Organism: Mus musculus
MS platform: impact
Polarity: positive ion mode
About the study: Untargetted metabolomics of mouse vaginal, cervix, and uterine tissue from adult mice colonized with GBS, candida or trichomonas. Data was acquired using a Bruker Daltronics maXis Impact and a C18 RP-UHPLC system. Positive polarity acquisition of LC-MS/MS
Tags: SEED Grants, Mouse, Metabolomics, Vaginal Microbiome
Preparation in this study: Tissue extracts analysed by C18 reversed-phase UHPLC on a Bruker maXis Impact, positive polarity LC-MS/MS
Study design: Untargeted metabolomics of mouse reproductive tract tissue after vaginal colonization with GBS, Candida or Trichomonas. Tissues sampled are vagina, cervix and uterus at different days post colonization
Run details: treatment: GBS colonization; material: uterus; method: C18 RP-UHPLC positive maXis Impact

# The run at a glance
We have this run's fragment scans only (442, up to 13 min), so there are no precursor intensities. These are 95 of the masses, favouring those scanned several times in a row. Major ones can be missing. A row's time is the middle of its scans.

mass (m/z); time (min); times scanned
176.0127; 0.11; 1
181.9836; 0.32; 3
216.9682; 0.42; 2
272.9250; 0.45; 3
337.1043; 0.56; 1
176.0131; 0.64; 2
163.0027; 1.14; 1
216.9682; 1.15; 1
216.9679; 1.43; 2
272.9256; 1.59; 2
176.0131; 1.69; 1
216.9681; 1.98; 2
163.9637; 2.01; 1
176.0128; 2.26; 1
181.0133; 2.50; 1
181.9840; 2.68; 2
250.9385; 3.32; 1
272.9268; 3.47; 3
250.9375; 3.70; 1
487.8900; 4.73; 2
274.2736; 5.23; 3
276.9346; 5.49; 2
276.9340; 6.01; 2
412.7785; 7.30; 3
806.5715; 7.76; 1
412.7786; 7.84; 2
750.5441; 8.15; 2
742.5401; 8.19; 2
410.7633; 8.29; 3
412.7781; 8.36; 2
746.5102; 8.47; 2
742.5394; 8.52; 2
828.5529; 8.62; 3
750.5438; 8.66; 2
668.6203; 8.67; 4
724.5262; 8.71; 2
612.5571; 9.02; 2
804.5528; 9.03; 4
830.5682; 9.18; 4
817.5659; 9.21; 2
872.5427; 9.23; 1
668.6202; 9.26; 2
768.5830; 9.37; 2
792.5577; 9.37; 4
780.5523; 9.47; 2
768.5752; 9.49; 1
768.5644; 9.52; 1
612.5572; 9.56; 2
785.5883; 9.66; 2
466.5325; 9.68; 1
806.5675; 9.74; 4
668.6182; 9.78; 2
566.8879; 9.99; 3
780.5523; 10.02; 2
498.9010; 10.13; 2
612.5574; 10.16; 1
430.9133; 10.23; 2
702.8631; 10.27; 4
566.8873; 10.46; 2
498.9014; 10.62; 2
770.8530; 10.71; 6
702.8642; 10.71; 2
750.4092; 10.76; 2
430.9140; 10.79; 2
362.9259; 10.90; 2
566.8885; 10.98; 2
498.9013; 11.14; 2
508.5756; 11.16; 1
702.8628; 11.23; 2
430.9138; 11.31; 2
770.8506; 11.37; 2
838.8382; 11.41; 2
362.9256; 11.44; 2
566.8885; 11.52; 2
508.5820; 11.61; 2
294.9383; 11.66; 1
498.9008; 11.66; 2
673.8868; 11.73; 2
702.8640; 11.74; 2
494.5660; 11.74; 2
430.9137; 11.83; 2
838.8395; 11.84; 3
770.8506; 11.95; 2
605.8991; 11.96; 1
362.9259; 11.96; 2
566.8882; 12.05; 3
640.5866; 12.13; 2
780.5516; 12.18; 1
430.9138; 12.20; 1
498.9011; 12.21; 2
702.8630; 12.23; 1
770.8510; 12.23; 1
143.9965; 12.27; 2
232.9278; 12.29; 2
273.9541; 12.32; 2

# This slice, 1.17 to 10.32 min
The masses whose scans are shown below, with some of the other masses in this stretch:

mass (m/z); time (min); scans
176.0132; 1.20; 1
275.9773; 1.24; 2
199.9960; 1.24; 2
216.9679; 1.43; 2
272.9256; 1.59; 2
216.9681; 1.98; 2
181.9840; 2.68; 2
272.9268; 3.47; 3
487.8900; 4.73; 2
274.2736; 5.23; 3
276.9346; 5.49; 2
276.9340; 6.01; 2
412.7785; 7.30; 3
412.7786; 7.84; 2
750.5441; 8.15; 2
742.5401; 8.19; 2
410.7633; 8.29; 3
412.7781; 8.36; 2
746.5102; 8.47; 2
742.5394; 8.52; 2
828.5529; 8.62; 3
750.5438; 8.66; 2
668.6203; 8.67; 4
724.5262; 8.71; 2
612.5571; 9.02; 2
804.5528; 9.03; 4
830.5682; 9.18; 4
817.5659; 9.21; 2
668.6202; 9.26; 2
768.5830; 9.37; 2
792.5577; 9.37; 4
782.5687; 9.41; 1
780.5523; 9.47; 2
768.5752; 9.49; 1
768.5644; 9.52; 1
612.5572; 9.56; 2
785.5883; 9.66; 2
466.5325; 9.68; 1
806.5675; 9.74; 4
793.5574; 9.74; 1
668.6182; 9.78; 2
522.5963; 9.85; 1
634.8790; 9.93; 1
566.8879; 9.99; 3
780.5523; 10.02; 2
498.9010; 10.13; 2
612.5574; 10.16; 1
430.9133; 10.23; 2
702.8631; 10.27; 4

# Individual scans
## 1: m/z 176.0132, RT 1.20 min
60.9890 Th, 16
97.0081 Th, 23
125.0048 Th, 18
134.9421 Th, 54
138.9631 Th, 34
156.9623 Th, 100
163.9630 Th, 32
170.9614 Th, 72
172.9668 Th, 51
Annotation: Reads as inorganic or metal-containing ion.

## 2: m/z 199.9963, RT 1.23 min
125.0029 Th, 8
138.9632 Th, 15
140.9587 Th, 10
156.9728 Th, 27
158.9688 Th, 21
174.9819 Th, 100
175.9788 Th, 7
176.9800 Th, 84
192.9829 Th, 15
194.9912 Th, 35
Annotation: Reads as inorganic or metal-containing ion.

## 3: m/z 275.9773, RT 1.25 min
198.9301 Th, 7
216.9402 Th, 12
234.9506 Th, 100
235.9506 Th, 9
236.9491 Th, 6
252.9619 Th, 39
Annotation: Reads as inorganic or metal-containing ion.

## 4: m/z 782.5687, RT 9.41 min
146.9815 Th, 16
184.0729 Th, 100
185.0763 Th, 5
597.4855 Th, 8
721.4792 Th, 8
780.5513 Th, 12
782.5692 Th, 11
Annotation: Ion formula probably C44H81NO8P+. Class: Glycerophospholipids.
Fragment ions: m/z 184.0729 C5H15NO4P+; m/z 782.5692 precursor

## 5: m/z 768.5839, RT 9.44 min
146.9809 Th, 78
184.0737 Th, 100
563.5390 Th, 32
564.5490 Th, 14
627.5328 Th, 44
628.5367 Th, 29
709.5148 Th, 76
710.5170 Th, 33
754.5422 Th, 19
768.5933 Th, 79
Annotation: Precursor loses C3H9N to 709.5148. No formula scored well. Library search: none. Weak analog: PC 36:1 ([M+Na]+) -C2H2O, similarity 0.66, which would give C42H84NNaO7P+.

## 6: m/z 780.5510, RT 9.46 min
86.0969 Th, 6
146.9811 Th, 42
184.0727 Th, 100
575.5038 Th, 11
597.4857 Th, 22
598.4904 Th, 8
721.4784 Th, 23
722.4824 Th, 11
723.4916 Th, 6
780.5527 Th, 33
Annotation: Ion formula probably C42H80NNaO8P+. Class: Glycerophospholipids.
Fragment ions: m/z 86.0969 C5H12N+; m/z 146.9811 C2H5NaO4P+; m/z 721.4784 C39H71NaO8P+ (loss of C3H9N); m/z 723.4916 C39H73NaO8P+ (loss of C3H7N); m/z 780.5527 precursor

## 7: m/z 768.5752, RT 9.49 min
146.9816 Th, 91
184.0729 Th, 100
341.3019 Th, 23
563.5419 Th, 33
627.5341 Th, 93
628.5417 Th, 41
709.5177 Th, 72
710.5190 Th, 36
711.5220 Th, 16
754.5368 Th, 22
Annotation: No formula scored well. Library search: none.

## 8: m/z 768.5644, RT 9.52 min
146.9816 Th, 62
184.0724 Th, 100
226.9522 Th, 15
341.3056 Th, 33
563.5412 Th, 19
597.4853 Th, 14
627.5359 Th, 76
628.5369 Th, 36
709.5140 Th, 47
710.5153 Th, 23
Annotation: No formula scored well. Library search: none.

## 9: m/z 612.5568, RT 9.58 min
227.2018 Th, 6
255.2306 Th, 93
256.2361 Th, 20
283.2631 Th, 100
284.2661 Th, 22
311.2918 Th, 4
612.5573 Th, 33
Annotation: Likely formula C37H74NO5 ([M]+, ion C37H74NO5+). A better scan would help confirm this.
Possible structures for C37H74NO5 [M]+ (probability): 0.15 CCCCCCCCCCCCCCCC(=O)OCC[N+](C)(CCO)CCOC(=O)CCCCCCCCCCCCC (in silico); 0.85 not listed
Fragment ions: m/z 227.2018 C14H27O2+; m/z 255.2306 C16H31O2+; m/z 283.2631 C18H35O2+; m/z 612.5573 precursor

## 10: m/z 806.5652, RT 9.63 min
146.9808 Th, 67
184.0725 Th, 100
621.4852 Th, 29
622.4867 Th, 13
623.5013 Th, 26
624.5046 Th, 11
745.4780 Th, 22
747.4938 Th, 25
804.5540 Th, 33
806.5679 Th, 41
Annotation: Likely formula C46H80NO8P ([M+H]+, ion C46H81NO8P+). A better scan would help confirm this.
Fragment ions: m/z 184.0725 C5H15NO4P+; m/z 747.4938 C43H72O8P+ (loss of C3H9N); m/z 806.5679 precursor

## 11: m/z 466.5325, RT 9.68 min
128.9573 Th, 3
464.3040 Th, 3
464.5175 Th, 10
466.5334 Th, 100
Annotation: Ion formula probably C32H68N+. A better scan would help confirm this.

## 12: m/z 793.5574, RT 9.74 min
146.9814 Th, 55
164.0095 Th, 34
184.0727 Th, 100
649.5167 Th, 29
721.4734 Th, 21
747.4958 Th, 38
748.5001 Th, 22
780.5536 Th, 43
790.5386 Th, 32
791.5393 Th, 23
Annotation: Precursor loses C2H7N to 748.5001. No formula scored well. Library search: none.

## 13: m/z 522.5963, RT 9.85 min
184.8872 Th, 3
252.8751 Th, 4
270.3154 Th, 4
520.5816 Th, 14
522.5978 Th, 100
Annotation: Ion formula C36H76N+; adduct and structure open.

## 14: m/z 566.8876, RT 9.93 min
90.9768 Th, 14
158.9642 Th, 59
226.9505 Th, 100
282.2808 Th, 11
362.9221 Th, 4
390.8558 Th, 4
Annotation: Reads as salt cluster ion.

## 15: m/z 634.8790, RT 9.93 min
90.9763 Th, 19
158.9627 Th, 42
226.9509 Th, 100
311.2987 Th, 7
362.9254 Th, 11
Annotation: Reads as salt cluster ion.

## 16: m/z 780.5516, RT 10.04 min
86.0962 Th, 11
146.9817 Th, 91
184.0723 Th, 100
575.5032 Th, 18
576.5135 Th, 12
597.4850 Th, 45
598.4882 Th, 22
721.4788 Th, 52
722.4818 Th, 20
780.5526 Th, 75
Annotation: Ion formula probably C42H80NNaO8P+. Class: Glycerophospholipids.
Fragment ions: m/z 86.0962 C5H12N+; m/z 146.9817 C2H5NaO4P+; m/z 721.4788 C39H71NaO8P+ (loss of C3H9N); m/z 780.5526 precursor

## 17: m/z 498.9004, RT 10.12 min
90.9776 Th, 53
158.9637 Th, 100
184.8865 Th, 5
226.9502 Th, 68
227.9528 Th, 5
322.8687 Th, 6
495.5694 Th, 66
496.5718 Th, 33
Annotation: Reads as salt cluster ion.

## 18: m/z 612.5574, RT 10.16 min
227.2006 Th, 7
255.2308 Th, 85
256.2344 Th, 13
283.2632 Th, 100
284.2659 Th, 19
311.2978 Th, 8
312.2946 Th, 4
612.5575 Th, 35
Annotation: Formula candidates: C37H74NO5+ 0.72. If C37H74NO5+: fragment formulas: 283.2632 C18H35O2+, 255.2308 C16H31O2+, 227.2006 C14H27O2+. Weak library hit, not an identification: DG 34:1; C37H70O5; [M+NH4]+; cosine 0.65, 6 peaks.

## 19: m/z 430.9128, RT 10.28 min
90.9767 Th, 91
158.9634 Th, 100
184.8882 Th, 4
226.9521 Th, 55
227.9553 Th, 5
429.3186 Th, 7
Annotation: Reads as salt cluster ion.

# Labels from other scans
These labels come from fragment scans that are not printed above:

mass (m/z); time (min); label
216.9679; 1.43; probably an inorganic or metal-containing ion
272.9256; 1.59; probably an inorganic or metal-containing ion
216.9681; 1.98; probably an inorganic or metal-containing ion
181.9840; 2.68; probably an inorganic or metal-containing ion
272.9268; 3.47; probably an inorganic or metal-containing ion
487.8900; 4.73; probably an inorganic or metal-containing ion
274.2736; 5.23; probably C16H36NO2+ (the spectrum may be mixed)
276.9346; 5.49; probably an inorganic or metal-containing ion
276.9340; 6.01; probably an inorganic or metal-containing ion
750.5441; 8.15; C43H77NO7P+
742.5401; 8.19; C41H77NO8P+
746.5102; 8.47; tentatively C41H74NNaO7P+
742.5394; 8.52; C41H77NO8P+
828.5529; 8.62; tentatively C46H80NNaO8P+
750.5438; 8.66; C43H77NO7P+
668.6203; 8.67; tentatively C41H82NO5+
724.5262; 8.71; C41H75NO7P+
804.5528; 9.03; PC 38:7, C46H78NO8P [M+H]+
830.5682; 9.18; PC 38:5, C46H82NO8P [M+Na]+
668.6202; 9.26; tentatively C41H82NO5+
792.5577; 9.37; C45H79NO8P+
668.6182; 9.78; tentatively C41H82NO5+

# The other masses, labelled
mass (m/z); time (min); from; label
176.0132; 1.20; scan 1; probably an inorganic or metal-containing ion
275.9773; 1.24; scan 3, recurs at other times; probably an inorganic or metal-containing ion (perhaps background, or a peak's tail)
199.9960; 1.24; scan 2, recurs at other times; probably an inorganic or metal-containing ion (perhaps background, or a peak's tail)
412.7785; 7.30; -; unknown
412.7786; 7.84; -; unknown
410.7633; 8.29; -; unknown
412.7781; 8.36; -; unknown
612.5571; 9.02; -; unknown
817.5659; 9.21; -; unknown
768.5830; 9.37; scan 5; unknown
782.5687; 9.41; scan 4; tentatively C44H81NO8P+
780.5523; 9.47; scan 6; tentatively C42H80NNaO8P+
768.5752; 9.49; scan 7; unknown
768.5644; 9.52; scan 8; unknown
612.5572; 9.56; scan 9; probably C37H74NO5 [M]+
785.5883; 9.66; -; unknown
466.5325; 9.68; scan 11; tentatively C32H68N+
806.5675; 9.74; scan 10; probably C46H80NO8P [M+H]+
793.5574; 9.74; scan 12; unknown
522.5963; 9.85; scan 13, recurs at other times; probably C36H76N+ (perhaps background, or a peak's tail)
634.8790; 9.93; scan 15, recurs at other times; probably a salt cluster ion (perhaps background, or a peak's tail)
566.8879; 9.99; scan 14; probably a salt cluster ion
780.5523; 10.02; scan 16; tentatively C42H80NNaO8P+
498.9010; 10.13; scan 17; probably a salt cluster ion
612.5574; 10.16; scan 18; unknown
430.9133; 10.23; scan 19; probably a salt cluster ion
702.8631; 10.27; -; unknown